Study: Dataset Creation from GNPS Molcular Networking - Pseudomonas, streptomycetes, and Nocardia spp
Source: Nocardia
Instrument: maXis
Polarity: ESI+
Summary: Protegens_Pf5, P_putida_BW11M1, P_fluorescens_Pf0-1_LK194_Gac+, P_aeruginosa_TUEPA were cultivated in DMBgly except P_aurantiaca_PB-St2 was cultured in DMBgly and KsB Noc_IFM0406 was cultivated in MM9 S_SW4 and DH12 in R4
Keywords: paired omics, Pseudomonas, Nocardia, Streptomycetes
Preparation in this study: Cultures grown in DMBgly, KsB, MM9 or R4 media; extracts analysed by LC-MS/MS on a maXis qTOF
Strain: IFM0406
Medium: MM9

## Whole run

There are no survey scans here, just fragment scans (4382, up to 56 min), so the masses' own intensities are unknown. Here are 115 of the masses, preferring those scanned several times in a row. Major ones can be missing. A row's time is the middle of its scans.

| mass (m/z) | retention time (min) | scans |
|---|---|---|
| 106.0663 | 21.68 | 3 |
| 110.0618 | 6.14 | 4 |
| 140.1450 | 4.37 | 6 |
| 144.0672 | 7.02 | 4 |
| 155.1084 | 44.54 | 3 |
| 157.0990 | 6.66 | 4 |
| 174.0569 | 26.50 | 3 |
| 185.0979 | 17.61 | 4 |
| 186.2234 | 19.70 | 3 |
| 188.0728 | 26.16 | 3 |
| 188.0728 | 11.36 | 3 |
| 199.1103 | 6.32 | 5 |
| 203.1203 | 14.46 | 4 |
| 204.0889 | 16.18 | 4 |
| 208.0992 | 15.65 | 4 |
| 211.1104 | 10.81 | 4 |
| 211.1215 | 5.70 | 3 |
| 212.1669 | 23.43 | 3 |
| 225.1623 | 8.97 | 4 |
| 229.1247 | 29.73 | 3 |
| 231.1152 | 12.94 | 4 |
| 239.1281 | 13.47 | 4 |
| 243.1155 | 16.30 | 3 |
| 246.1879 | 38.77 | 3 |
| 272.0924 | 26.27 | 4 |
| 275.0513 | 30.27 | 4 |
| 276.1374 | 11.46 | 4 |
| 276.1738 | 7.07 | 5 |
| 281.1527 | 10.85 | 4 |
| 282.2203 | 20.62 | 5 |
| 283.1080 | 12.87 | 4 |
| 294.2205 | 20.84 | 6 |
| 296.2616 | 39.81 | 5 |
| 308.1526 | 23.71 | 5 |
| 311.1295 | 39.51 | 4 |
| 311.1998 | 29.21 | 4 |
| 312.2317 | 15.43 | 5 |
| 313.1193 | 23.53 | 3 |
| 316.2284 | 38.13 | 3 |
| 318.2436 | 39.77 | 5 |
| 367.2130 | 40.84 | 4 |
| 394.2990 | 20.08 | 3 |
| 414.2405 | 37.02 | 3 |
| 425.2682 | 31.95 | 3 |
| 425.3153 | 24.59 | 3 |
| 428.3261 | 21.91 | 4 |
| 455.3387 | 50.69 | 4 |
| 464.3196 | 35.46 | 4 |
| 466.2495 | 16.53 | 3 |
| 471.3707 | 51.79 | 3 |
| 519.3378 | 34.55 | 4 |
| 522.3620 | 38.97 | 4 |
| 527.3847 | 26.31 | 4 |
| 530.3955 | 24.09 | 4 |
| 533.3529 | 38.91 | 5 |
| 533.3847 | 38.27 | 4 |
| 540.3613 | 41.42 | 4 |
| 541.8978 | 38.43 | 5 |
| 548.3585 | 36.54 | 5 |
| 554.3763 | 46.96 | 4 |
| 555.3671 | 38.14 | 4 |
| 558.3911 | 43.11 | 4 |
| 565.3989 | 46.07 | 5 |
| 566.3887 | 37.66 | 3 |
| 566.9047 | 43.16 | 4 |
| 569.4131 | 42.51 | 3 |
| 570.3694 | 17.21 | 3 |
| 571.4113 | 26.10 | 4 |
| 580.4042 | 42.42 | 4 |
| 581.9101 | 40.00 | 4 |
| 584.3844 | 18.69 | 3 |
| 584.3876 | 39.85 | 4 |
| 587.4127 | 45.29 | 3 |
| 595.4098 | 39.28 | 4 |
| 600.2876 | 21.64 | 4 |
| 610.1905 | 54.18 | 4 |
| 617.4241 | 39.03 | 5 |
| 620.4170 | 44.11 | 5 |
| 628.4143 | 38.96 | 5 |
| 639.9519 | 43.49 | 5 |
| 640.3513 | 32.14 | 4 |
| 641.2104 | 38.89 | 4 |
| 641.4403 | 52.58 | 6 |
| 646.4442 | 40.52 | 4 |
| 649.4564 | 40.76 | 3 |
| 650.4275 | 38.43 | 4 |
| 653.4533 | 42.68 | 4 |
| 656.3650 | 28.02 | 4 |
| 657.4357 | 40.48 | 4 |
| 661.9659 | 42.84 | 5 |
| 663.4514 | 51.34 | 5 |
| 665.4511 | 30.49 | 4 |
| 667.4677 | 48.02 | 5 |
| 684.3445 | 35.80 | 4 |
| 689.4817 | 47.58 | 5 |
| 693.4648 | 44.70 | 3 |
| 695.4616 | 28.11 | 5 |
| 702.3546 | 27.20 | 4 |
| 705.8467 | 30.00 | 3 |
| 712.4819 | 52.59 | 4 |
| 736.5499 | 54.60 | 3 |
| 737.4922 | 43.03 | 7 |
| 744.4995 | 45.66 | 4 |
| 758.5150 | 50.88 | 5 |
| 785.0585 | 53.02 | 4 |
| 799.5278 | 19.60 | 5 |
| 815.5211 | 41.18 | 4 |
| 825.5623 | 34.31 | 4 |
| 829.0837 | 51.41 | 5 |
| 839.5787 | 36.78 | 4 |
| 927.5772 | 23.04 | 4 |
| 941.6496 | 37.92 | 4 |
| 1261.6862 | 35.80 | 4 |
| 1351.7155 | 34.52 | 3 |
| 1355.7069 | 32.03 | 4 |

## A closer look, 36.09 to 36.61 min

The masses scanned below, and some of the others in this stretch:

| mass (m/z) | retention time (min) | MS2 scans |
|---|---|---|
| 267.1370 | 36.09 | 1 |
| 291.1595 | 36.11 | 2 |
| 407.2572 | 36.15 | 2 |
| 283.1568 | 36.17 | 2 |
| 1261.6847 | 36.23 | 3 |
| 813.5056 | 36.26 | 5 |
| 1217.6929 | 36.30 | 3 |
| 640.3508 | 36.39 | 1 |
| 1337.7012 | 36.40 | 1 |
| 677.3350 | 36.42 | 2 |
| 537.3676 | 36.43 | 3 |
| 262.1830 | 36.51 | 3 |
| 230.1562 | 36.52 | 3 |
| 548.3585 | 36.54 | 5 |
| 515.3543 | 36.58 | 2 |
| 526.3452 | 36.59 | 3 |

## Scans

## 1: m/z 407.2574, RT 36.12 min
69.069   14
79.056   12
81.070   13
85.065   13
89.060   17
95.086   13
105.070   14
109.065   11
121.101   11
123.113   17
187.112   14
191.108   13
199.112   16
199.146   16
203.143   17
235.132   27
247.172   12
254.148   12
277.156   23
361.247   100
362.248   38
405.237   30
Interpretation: Best ion formula, uncertain: C22H35N2O5+.
Peak formulas, by exact mass:
  361.247 C21H33N2O3+ (loss of CH2O2)
  277.156 C15H21N2O3+
  235.132 C14H19O3+
  203.143 C14H19O+
  199.112 C14H15O+
  191.108 C12H15O2+
  187.112 C13H15O+
  121.101 C9H13+
  109.065 C7H9O+
  105.070 C8H9+
  95.086 C7H11+
  85.065 C5H9O+
  81.070 C6H9+
  69.069 C5H9+

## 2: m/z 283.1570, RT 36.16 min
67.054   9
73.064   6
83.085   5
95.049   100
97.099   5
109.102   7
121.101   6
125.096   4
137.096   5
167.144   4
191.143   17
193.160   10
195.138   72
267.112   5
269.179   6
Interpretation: C15H23O5+; most likely C15H22O5 as [M+H]+. No structure assigned.
Peak formulas, by exact mass:
  195.138 C12H19O2+ (loss of C3H4O3)
  193.160 C13H21O+ (loss of C2H2O4)
  191.143 C13H19O+ (loss of C2H4O4)
  167.144 C11H19O+
  137.096 C9H13O+
  125.096 C8H13O+
  121.101 C9H13+
  109.102 C8H13+
  95.049 C6H7O+
  83.085 C6H11+
  73.064 C4H9O+
  67.054 C5H7+
Structure candidates for C15H22O5 [M+H]+, most likely first:
  artemisinin, CC1CCC2C(C)C(=O)OC3OC4(C)CCC1C32OO4: 0.35
  other: 0.65

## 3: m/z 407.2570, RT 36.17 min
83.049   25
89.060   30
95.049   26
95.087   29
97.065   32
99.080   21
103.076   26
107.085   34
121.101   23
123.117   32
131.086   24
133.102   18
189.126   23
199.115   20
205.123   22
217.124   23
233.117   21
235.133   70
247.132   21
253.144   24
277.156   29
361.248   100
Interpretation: Tentative formulas, best first: C22H35N2O5+, score 0.83. If right, neutral C22H34N2O5, [M+H]+. Under C22H35N2O5+: assigned ions: 361.248 C21H33N2O3+, 277.156 C15H21N2O3+, 253.144 C14H21O4+, 247.132 C15H19O3+, 235.133 C14H19O3+, 233.117 C14H17O3+, 217.124 C14H17O2+, 205.123 C13H17O2+, 133.102 C10H13+, 131.086 C10H11+, 123.117 C9H15+, 121.101 C9H13+, 107.085 C8H11+, 103.076 C5H11O2+, 99.080 C6H11O+, 97.065 C6H9O+, 95.087 C7H11+, 95.049 C6H7O+, 83.049 C5H7O+. Mass differences fit CH2O2 to 361.248.

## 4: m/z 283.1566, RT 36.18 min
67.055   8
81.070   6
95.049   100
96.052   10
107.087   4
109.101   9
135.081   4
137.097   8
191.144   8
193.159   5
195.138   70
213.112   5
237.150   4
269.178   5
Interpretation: Composition C15H23O5+; not identified further.
Peak formulas, by exact mass:
  237.150 C14H21O3+ (loss of CH2O2)
  213.112 C11H17O4+ (loss of C4H6O)
  195.138 C12H19O2+ (loss of C3H4O3)
  193.159 C13H21O+ (loss of C2H2O4)
  191.144 C13H19O+ (loss of C2H4O4)
  137.097 C9H13O+
  135.081 C9H11O+
  109.101 C8H13+
  107.087 C8H11+
  95.049 C6H7O+
  81.070 C6H9+
  67.055 C5H7+

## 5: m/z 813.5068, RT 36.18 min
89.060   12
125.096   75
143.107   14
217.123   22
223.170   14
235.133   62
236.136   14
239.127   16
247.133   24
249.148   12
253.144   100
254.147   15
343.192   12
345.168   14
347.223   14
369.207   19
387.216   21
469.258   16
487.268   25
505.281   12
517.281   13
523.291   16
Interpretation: C43H73O14+; most likely C43H72O14 as [M+H]+. No structure assigned.
Peak formulas, by exact mass:
  523.291 C28H43O9+
  505.281 C28H41O8+
  387.216 C23H31O5+
  369.207 C23H29O4+
  347.223 C21H31O4+
  345.168 C20H25O5+
  343.192 C21H27O4+
  253.144 C14H21O4+
  249.148 C15H21O3+
  247.133 C15H19O3+
  239.127 C13H19O4+
  235.133 C14H19O3+
  223.170 C14H23O2+
  217.123 C14H17O2+
  143.107 C8H15O2+
  125.096 C8H13O+
  89.060 C4H9O2+

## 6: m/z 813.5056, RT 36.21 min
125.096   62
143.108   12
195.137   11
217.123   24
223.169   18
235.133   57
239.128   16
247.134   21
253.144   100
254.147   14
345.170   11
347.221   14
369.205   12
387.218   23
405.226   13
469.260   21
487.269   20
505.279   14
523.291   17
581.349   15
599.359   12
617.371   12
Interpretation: C43H73O14+; most likely C43H72O14 as [M+H]+. No structure assigned.
Peak formulas, by exact mass:
  617.371 C28H57O14+
  523.291 C28H43O9+
  505.279 C28H41O8+
  405.226 C23H33O6+
  387.218 C23H31O5+
  369.205 C23H29O4+
  347.221 C21H31O4+
  345.170 C20H25O5+
  253.144 C14H21O4+
  247.134 C15H19O3+
  239.128 C13H19O4+
  235.133 C14H19O3+
  223.169 C14H23O2+
  217.123 C14H17O2+
  195.137 C12H19O2+
  143.108 C8H15O2+
  125.096 C8H13O+

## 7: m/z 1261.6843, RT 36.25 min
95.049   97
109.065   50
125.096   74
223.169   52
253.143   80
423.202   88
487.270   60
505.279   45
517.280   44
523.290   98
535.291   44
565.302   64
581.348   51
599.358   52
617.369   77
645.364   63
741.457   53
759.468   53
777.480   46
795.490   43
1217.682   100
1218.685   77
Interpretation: Mass differences fit CO2 to 1217.682.

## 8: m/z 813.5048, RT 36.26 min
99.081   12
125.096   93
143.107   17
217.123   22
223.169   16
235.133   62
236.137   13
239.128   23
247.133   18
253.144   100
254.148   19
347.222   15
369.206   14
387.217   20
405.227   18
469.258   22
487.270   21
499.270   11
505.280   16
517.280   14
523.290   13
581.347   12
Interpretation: C43H73O14+; most likely C43H72O14 as [M+H]+. No structure assigned.
Peak formulas, by exact mass:
  523.290 C28H43O9+
  505.280 C28H41O8+
  405.227 C23H33O6+
  387.217 C23H31O5+
  369.206 C23H29O4+
  347.222 C21H31O4+
  253.144 C14H21O4+
  247.133 C15H19O3+
  239.128 C13H19O4+
  235.133 C14H19O3+
  223.169 C14H23O2+
  217.123 C14H17O2+
  143.107 C8H15O2+
  125.096 C8H13O+
  99.081 C6H11O+

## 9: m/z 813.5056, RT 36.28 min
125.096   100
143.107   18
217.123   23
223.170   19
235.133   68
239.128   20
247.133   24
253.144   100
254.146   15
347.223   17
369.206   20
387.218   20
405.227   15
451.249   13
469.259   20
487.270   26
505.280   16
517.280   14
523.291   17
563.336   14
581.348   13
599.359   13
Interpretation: C43H73O14+; most likely C43H72O14 as [M+H]+. No structure assigned.
Peak formulas, by exact mass:
  523.291 C28H43O9+
  505.280 C28H41O8+
  405.227 C23H33O6+
  387.218 C23H31O5+
  369.206 C23H29O4+
  347.223 C21H31O4+
  253.144 C14H21O4+
  247.133 C15H19O3+
  239.128 C13H19O4+
  235.133 C14H19O3+
  223.170 C14H23O2+
  217.123 C14H17O2+
  143.107 C8H15O2+
  125.096 C8H13O+

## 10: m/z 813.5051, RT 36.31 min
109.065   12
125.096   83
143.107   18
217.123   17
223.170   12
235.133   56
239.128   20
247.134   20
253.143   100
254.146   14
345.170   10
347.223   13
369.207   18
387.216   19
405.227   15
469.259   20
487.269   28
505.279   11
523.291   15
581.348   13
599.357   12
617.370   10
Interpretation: C43H73O14+; most likely C43H72O14 as [M+H]+. No structure assigned.
Peak formulas, by exact mass:
  617.370 C28H57O14+
  523.291 C28H43O9+
  505.279 C28H41O8+
  405.227 C23H33O6+
  387.216 C23H31O5+
  369.207 C23H29O4+
  347.223 C21H31O4+
  345.170 C20H25O5+
  253.143 C14H21O4+
  247.134 C15H19O3+
  239.128 C13H19O4+
  235.133 C14H19O3+
  223.170 C14H23O2+
  217.123 C14H17O2+
  143.107 C8H15O2+
  125.096 C8H13O+
  109.065 C7H9O+

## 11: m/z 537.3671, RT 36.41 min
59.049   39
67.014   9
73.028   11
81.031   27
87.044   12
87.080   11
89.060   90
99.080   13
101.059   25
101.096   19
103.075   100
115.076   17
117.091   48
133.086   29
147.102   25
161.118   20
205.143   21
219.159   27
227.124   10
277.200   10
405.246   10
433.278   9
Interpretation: Tentative formulas, best first: C27H53O10+, score 0.23. Small ions: 115.076 C6H11O2+, 89.060 C4H9O2+, 87.044 C4H7O2+, 73.028 C3H5O2+, 59.049 C3H7O+.

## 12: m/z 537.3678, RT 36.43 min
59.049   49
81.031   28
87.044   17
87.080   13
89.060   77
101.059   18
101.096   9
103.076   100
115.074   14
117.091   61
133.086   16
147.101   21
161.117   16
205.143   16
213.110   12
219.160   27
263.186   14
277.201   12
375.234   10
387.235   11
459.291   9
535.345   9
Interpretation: Small ions: 89.060 C4H9O2+, 87.044 C4H7O2+, 59.049 C3H7O+.

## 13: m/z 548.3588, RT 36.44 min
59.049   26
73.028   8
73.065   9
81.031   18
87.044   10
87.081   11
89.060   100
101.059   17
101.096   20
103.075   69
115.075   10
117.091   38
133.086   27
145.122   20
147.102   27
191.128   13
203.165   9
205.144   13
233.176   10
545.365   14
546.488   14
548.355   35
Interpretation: Small ions: 89.060 C4H9O2+, 87.081 C5H11O+, 87.044 C4H7O2+, 73.028 C3H5O2+, 59.049 C3H7O+.

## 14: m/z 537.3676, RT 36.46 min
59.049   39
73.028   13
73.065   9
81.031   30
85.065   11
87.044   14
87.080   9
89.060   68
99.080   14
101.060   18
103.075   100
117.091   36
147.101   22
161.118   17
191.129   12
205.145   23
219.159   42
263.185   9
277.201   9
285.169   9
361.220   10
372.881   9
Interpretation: Tentative formulas, best first: C27H53O10+, score 0.69. If right, neutral C27H52O10, [M+H]+. Under C27H53O10+: peaks explained: 285.169 C15H25O5+, 277.201 C14H29O5+, 263.185 C13H27O5+, 219.159 C11H23O4+, 205.145 C10H21O4+, 191.129 C9H19O4+, 161.118 C8H17O3+, 147.101 C7H15O3+, 117.091 C6H13O2+, 103.075 C5H11O2+, 101.060 C5H9O2+, 99.080 C6H11O+, 89.060 C4H9O2+, 87.080 C5H11O+, 87.044 C4H7O2+, 85.065 C5H9O+, 73.065 C4H9O+, 73.028 C3H5O2+, 59.049 C3H7O+.

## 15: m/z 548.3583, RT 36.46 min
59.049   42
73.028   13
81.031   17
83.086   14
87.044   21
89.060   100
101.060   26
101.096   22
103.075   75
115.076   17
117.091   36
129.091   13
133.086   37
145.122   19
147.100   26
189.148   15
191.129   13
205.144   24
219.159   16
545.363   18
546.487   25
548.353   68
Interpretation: Small ions: 89.060 C4H9O2+, 87.044 C4H7O2+, 83.086 C6H11+, 73.028 C3H5O2+, 59.049 C3H7O+.

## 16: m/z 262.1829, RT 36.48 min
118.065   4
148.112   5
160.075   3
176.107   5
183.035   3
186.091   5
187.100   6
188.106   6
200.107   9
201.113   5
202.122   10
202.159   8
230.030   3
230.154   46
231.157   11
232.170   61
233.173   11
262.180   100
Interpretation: C16H24NO2+; most likely C16H23NO2 as [M+H]+. No structure assigned.
Peak formulas, by exact mass:
  262.180 precursor
  232.170 C15H22NO+ (loss of CH2O)
  230.154 C15H20NO+ (loss of CH4O)
  202.159 C14H20N+ (loss of C2H4O2)
  202.122 C13H16NO+ (loss of C3H8O)
  200.107 C13H14NO+
  188.106 C12H14NO+ (loss of C4H10O)
  176.107 C11H14NO+ (loss of C5H10O)
  160.075 C10H10NO+
  148.112 C10H14N+
  118.065 C8H8N+

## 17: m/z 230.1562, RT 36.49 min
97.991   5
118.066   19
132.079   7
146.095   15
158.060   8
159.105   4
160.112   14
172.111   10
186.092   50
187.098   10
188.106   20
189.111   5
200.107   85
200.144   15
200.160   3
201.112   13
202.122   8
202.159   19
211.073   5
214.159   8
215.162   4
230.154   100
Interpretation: C15H20NO+; most likely C15H19NO as [M+H]+. No structure assigned.
Peak formulas, by exact mass:
  230.154 precursor
  202.159 C14H20N+ (loss of CO)
  202.122 C13H16NO+ (loss of C2H4)
  200.144 C14H18N+ (loss of CH2O)
  200.107 C13H14NO+ (loss of C2H6)
  188.106 C12H14NO+ (loss of C3H6)
  186.092 C12H12NO+ (loss of C3H8)
  172.111 C12H14N+ (loss of C3H6O)
  160.112 C11H14N+ (loss of C4H6O)
  158.060 C10H8NO+ (loss of C5H12)
  118.066 C8H8N+

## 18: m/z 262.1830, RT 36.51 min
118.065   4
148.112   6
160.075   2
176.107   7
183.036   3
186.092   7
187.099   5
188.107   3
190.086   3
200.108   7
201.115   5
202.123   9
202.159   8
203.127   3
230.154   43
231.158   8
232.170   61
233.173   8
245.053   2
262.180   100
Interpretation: C16H24NO2+; most likely C16H23NO2 as [M+H]+. No structure assigned.
Peak formulas, by exact mass:
  262.180 precursor
  232.170 C15H22NO+ (loss of CH2O)
  230.154 C15H20NO+ (loss of CH4O)
  202.159 C14H20N+ (loss of C2H4O2)
  202.123 C13H16NO+ (loss of C3H8O)
  200.108 C13H14NO+
  190.086 C11H12NO2+ (loss of C5H12)
  188.107 C12H14NO+ (loss of C4H10O)
  176.107 C11H14NO+ (loss of C5H10O)
  160.075 C10H10NO+
  148.112 C10H14N+
  118.065 C8H8N+

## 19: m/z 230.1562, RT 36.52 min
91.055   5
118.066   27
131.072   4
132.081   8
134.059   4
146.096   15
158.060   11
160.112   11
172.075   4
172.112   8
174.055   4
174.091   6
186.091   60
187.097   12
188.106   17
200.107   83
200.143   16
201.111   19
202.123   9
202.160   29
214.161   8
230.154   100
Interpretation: C15H20NO+; most likely C15H19NO as [M+H]+. No structure assigned.
Peak formulas, by exact mass:
  230.154 precursor
  202.160 C14H20N+ (loss of CO)
  202.123 C13H16NO+ (loss of C2H4)
  200.143 C14H18N+ (loss of CH2O)
  200.107 C13H14NO+ (loss of C2H6)
  188.106 C12H14NO+ (loss of C3H6)
  186.091 C12H12NO+ (loss of C3H8)
  174.091 C11H12NO+ (loss of C4H8)
  172.112 C12H14N+ (loss of C3H6O)
  172.075 C11H10NO+ (loss of C4H10)
  160.112 C11H14N+ (loss of C4H6O)
  158.060 C10H8NO+ (loss of C5H12)
  146.096 C10H12N+ (loss of C5H8O)
  134.059 C8H8NO+ (loss of C7H12)
  132.081 C9H10N+ (loss of C6H10O)
  118.066 C8H8N+
  91.055 C7H7+

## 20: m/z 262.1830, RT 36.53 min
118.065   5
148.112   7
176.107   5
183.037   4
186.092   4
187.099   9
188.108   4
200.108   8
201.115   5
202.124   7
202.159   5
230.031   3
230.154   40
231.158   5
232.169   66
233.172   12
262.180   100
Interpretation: C16H24NO2+; most likely C16H23NO2 as [M+H]+. No structure assigned.
Peak formulas, by exact mass:
  262.180 precursor
  232.169 C15H22NO+ (loss of CH2O)
  230.154 C15H20NO+ (loss of CH4O)
  202.159 C14H20N+ (loss of C2H4O2)
  202.124 C13H16NO+ (loss of C3H8O)
  200.108 C13H14NO+
  188.108 C12H14NO+ (loss of C4H10O)
  187.099 C12H13NO+•
  176.107 C11H14NO+ (loss of C5H10O)
  148.112 C10H14N+
  118.065 C8H8N+

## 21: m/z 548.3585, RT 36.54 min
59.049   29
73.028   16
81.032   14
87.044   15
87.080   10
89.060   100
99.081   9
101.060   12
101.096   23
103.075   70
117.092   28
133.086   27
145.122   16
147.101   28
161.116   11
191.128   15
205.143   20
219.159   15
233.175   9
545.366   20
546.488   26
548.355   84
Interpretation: Small ions: 117.092 C6H13O2+, 99.081 C6H11O+, 89.060 C4H9O2+, 87.044 C4H7O2+, 73.028 C3H5O2+, 59.049 C3H7O+.

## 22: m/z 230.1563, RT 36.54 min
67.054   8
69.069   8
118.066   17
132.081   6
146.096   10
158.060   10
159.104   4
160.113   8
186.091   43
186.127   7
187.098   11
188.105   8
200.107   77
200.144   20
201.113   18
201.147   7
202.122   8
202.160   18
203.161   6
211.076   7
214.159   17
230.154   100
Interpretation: C15H20NO+; most likely C15H19NO as [M+H]+. No structure assigned.
Peak formulas, by exact mass:
  230.154 precursor
  202.160 C14H20N+ (loss of CO)
  202.122 C13H16NO+ (loss of C2H4)
  200.144 C14H18N+ (loss of CH2O)
  200.107 C13H14NO+ (loss of C2H6)
  187.098 C12H13NO+•
  186.127 C13H16N+ (loss of C2H4O)
  186.091 C12H12NO+ (loss of C3H8)
  158.060 C10H8NO+ (loss of C5H12)
  146.096 C10H12N+ (loss of C5H8O)
  132.081 C9H10N+ (loss of C6H10O)
  118.066 C8H8N+
  69.069 C5H9+
  67.054 C5H7+

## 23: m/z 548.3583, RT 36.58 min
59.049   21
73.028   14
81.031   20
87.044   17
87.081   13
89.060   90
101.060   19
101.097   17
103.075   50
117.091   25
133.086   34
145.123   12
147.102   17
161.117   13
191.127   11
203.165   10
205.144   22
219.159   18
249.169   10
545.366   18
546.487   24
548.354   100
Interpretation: Small ions: 101.097 C6H13O+, 89.060 C4H9O2+, 87.044 C4H7O2+, 73.028 C3H5O2+, 59.049 C3H7O+.

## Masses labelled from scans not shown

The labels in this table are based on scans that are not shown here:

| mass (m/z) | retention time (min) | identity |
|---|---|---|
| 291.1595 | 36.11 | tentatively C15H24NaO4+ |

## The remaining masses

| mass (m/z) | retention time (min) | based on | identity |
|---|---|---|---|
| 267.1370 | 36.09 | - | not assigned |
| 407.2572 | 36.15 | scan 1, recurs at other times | tentatively C22H35N2O5+ (perhaps background, or a peak's tail) |
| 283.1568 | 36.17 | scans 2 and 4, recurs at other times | probably C15H22O5 [M+H]+ (perhaps background, or a peak's tail) |
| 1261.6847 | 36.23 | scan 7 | not assigned |
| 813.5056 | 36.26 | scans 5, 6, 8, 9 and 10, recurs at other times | probably C43H72O14 [M+H]+ (perhaps background, or a peak's tail) |
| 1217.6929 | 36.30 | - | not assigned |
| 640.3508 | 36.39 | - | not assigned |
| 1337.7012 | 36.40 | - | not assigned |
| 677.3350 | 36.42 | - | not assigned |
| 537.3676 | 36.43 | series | likely a PEG-type polymer or detergent, in a series 44.026 Da apart in neutral mass |
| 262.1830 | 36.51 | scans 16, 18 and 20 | probably C16H23NO2 [M+H]+ |
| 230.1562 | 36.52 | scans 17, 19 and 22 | probably C15H19NO [M+H]+ |
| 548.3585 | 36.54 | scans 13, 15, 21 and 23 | not assigned |
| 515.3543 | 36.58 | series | likely a PEG-type polymer or detergent, in a series 44.026 Da apart in neutral mass |
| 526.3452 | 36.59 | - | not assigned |